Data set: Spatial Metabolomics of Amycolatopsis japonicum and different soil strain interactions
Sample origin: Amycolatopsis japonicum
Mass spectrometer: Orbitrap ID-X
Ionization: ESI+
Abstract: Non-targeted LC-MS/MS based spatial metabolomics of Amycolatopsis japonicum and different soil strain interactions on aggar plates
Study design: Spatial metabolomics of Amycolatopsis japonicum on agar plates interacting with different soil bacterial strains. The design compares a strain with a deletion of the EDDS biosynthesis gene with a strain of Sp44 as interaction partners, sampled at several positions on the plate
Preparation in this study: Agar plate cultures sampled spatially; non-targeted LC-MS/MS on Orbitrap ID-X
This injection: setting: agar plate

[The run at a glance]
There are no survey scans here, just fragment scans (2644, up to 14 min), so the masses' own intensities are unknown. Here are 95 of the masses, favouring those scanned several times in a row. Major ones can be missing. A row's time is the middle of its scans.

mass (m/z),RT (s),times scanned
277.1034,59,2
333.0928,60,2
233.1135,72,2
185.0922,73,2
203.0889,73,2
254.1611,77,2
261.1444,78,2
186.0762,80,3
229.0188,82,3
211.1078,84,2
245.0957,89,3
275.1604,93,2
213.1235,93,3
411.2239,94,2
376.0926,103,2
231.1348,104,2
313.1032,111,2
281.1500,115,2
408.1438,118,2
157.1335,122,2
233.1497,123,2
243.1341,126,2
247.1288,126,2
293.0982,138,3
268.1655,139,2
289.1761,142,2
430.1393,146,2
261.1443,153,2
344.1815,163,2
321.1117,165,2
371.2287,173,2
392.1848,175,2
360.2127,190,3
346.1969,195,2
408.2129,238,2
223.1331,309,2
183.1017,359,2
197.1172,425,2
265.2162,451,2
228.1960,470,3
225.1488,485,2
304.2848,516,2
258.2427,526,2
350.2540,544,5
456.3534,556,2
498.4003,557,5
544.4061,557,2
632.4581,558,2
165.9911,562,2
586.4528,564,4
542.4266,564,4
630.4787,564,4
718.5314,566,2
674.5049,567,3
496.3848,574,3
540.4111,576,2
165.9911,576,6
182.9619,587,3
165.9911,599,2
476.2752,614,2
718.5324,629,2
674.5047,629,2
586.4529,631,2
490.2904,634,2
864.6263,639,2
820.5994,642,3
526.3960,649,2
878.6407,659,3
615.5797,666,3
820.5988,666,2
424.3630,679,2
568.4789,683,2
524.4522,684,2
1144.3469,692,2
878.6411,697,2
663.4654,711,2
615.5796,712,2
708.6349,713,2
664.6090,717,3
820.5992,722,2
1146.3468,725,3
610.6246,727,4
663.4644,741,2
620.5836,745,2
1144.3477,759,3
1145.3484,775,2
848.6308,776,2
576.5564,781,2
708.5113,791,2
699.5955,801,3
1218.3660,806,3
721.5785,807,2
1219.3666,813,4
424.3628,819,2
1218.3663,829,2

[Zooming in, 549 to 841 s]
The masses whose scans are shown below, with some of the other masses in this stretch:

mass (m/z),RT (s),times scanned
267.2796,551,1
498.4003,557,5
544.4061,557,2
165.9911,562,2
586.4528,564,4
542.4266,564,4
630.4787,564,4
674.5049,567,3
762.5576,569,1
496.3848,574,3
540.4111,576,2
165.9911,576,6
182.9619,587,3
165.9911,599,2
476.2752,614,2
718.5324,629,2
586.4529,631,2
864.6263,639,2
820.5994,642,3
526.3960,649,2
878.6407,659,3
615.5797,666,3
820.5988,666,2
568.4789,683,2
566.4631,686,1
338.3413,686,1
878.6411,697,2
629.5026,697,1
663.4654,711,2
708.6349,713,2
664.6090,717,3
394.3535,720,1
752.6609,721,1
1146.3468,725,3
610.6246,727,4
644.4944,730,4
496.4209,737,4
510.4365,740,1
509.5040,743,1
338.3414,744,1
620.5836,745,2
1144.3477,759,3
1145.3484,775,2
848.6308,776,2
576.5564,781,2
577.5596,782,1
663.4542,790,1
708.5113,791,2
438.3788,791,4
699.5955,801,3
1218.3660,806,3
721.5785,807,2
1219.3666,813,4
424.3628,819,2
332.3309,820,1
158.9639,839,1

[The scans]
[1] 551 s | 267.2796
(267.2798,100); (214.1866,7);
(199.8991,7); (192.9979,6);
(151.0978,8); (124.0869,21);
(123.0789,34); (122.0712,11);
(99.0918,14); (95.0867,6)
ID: Fragments with one fitting formula: 99.0918 C5H11N2+.

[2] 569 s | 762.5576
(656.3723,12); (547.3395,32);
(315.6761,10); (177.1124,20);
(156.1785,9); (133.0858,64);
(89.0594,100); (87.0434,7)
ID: Tentative composition C37H80NO14+.
Possible structures for C37H76O14 [M+NH4]+ (probability):
  CCCCCCCCCCCOCCOCCOCCOCCOCCOCCOCCOCCOCCOCCOCCOCCOCCO, p=49%
  none of these, p=51%
Peak formulas, by exact mass:
  177.1124 C8H17O4+
  133.0858 C6H13O3+
  89.0594 C4H9O2+
  87.0434 C4H7O2+

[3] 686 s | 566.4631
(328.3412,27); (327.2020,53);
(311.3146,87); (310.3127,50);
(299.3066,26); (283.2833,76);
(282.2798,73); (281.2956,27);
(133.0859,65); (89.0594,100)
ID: Likely formula C30H60O8 ([M+NH4]+, ion C30H64NO8+).

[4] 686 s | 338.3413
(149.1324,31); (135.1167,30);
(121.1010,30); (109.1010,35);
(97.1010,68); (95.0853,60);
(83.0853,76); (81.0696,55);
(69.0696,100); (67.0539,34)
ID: Likely formula C22H43NO ([M+H]+, ion C22H44NO+). Likely class: Fatty Acyls.
Peak formulas, by exact mass:
  149.1324 C11H17+
  135.1167 C10H15+
  121.1010 C9H13+
  109.1010 C8H13+
  97.1010 C7H13+
  95.0853 C7H11+
  83.0853 C6H11+
  81.0696 C6H9+
  69.0696 C5H9+
  67.0539 C5H7+

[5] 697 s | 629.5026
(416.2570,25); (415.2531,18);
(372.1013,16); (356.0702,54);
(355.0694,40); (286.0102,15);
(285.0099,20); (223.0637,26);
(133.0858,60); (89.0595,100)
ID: Ion formula C32H70NO10+; adduct and structure open. The selected precursor is its M+1 isotope peak.

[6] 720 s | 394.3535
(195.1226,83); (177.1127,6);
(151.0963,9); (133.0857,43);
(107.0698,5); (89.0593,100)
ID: Likely formula C21H44O5 ([M+NH4]+, ion C21H48NO5+). Likely class: Organooxygen compounds.
Possible structures for C21H44O5 [M+NH4]+ (probability):
  2-[2-[2-(2-tridecoxyethoxy)ethoxy]ethoxy]ethanol, CCCCCCCCCCCCCOCCOCCOCCOCCO, p=13%
  2-[2-[2-(2-tridecan-7-yloxyethoxy)ethoxy]ethoxy]ethanol, CCCCCCC(CCCCCC)OCCOCCOCCOCCO, p=6%
  CCCCCCCCCCCC(C)OCCOCCOCCOCCO (in silico), p=4%
  none of these, p=77%
Peak formulas, by exact mass:
  195.1226 C8H19O5+
  151.0963 C6H15O4+
  107.0698 C4H11O3+

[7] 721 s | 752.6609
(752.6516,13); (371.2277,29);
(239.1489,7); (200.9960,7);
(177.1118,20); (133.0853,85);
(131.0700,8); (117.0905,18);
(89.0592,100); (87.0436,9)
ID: Tentative composition C42H90NO9+.
Possible structures for C42H86O9 [M+NH4]+ (probability):
  CCCCCCCCCCCCCCCCCCCCCCCCCCOCCOCCOCCOCCOCCOCCOCCOCCO (in silico), p=19%
  none of these, p=81%
Peak formulas, by exact mass:
  752.6516 C42H90NO9+ precursor
  371.2277 C16H35O9+
  239.1489 C10H23O6+
  131.0700 C6H11O3+
  117.0905 C6H13O2+
  87.0436 C4H7O2+

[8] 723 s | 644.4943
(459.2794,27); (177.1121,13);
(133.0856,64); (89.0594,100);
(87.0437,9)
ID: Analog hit: Polidocanol | CCCCCCCCCCCCOCCOCCOCCOCCOCCOCCOCCOCCOCCO | [M+NH4]+ | delta +44.0262 | +C2H4O. So [M+NH4]+ of C32H66O11. The link is tentative.
Peak formulas, by exact mass:
  459.2794 C20H43O11+
  177.1121 C8H17O4+
  133.0856 C6H13O3+
  89.0594 C4H9O2+
  87.0437 C4H7O2+

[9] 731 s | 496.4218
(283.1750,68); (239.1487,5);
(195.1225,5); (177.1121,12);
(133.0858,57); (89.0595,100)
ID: Likely formula C26H54O7 ([M+NH4]+, ion C26H58NO7+).
Peak formulas, by exact mass:
  283.1750 C12H27O7+
  239.1487 C10H23O6+
  195.1225 C8H19O5+

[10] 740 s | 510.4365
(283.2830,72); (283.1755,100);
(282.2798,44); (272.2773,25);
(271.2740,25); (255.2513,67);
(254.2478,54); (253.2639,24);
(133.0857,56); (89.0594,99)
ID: Ion formula C27H60NO7+; adduct and structure open.
Peak formulas, by exact mass:
  283.1755 C12H27O7+
  254.2478 C16H32NO+

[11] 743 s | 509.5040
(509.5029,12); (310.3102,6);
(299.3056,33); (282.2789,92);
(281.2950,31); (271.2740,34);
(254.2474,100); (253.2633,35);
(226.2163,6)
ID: Likely formula C32H64N2O2 ([M+H]+, ion C32H65N2O2+). Likely class: Fatty Acyls.
Possible structures for C32H64N2O2 [M+H]+ (probability):
  N-[2-(tetradecanoylamino)ethyl]hexadecanamide, CCCCCCCCCCCCCCCC(=O)NCCNC(=O)CCCCCCCCCCCCC, p=50%
  none of these, p=50%
Peak formulas, by exact mass:
  509.5029 C32H65N2O2+ precursor
  310.3102 C20H40NO+
  299.3056 C18H39N2O+
  282.2789 C18H36NO+
  281.2950 C18H37N2+
  271.2740 C16H35N2O+
  254.2474 C16H32NO+
  253.2633 C16H33N2+
  226.2163 C14H28NO+

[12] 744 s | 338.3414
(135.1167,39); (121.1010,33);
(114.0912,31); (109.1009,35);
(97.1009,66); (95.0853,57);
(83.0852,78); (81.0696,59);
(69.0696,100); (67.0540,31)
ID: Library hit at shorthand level: FA 22:1 amide | C22H43NO | [M+H]+.
Peak formulas, by exact mass:
  135.1167 C10H15+
  121.1010 C9H13+
  114.0912 C6H12NO+
  109.1009 C8H13+
  97.1009 C7H13+
  95.0853 C7H11+
  83.0852 C6H11+
  81.0696 C6H9+
  69.0696 C5H9+
  67.0540 C5H7+

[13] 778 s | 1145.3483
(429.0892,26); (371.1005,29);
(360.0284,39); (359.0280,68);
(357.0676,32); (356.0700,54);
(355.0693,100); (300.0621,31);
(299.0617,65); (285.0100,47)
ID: Reads as siloxane background ion.

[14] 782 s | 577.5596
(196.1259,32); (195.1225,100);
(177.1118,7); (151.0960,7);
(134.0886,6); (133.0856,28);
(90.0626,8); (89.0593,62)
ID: Tentative composition C34H74NO5+. The selected precursor is its M+1 isotope peak.

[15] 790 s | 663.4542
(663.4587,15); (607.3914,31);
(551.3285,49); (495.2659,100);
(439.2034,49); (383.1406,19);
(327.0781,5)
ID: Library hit: Tris(2,4-di-tert-butylphenyl)phosphate; C42H63O4P; [M+H]+; CC(C)(C)c1ccc(OP(=O)(Oc2ccc(C(C)(C)C)cc2C(C)(C)C)Oc2ccc(C(C)(C)C)cc2C(C)(C)C)c(C(C)(C)C)c1. Class: Organic acids and derivatives > Organic phosphoric acids and derivatives.
Peak formulas, by exact mass:
  663.4587 C42H64O4P+ precursor
  607.3914 C38H56O4P+
  551.3285 C34H48O4P+
  495.2659 C30H40O4P+
  439.2034 C26H32O4P+
  383.1406 C22H24O4P+

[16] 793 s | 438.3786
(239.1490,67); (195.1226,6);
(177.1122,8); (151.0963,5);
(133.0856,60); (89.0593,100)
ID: Likely formula C23H48O6 ([M+NH4]+, ion C23H52NO6+). Likely class: Organooxygen compounds.
Possible structures for C23H48O6 [M+NH4]+ (probability):
  2-[2-[2-[2-(2-tridecoxyethoxy)ethoxy]ethoxy]ethoxy]ethanol, CCCCCCCCCCCCCOCCOCCOCCOCCOCCO, p=13%
  CCCCCCCCCCCC(C)OCCOCCOCCOCCOCCO (in silico), p=8%
  CCCCCCCC(CCCCC)OCCOCCOCCOCCOCCO, p=3%
  none of these, p=76%
Peak formulas, by exact mass:
  239.1490 C10H23O6+
  195.1226 C8H19O5+
  151.0963 C6H15O4+

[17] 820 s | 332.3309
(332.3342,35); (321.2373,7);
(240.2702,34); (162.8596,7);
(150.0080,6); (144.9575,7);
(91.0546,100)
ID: Tentatively Benzyl-dimethyl-tetradecylammonium, CCCCCCCCCCCCCC[N+](C)(C)Cc1ccccc1 or a related isomer (C23H42N, [M]+). Likely class: Benzene and substituted derivatives.
Peak formulas, by exact mass:
  332.3342 C23H42N+ precursor
  91.0546 C7H7+

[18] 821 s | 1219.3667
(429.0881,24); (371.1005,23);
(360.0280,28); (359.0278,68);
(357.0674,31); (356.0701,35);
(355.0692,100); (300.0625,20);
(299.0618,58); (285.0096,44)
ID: Reads as siloxane background ion.

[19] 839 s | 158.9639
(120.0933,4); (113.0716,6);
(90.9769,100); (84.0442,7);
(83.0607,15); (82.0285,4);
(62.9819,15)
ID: Reads as salt cluster ion.

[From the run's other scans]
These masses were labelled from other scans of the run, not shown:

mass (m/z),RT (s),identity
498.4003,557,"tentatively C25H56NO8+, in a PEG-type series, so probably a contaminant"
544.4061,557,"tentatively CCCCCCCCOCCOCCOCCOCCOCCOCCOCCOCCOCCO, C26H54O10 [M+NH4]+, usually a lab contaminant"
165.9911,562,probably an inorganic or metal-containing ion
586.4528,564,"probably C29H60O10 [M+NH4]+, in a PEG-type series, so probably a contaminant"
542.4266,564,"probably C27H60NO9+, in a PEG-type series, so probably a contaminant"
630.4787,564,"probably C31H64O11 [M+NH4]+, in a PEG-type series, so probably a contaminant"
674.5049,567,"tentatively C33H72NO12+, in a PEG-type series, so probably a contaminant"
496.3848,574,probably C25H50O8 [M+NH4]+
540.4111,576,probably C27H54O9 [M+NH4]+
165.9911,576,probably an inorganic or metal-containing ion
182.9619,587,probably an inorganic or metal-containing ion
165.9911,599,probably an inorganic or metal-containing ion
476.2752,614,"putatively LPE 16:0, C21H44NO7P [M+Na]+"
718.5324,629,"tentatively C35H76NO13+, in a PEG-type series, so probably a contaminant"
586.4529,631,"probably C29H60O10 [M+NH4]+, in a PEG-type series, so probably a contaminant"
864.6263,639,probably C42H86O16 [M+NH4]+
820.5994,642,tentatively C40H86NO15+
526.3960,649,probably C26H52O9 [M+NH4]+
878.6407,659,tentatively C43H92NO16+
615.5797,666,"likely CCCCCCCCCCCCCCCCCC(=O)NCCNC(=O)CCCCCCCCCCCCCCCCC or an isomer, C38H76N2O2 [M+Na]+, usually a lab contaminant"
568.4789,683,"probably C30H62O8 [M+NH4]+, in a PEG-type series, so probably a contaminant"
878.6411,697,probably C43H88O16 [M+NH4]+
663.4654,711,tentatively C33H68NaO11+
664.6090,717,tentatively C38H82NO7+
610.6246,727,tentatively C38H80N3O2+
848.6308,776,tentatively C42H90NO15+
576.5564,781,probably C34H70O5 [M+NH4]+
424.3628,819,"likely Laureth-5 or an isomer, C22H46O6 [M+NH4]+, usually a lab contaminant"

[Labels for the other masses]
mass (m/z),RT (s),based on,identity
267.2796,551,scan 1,unknown
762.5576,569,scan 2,"tentatively C37H80NO14+, in a PEG-type series, so probably a contaminant"
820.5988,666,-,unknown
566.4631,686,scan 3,probably C30H60O8 [M+NH4]+
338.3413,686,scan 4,probably C22H43NO [M+H]+
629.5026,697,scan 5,perhaps an isotope peak of C32H70NO10+
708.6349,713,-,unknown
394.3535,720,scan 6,probably C21H44O5 [M+NH4]+
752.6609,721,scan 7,tentatively C42H90NO9+
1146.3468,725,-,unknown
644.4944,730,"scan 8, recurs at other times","probably C32H66O11 [M+NH4]+ (perhaps background, or a peak's tail)"
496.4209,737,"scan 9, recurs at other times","probably C26H54O7 [M+NH4]+ (perhaps background, or a peak's tail)"
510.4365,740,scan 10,C27H60NO7+
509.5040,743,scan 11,probably C32H64N2O2 [M+H]+
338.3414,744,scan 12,"putatively FA 22:1 amide, C22H43NO [M+H]+, usually a lab contaminant"
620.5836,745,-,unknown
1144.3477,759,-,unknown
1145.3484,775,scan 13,probably a siloxane background ion
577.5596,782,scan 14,perhaps an isotope peak of C34H74NO5+
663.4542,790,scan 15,"putatively Tris(2,4-di-tert-butylphenyl)phosphate, C42H63O4P [M+H]+, usually a lab contaminant"
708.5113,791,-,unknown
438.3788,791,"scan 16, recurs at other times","probably C23H48O6 [M+NH4]+ (perhaps background, or a peak's tail)"
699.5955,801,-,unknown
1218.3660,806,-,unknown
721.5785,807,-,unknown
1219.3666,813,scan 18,probably a siloxane background ion
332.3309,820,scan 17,"tentatively Benzyl-dimethyl-tetradecylammonium or an isomer, C23H42N [M]+, usually a lab contaminant"
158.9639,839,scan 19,probably a salt cluster ion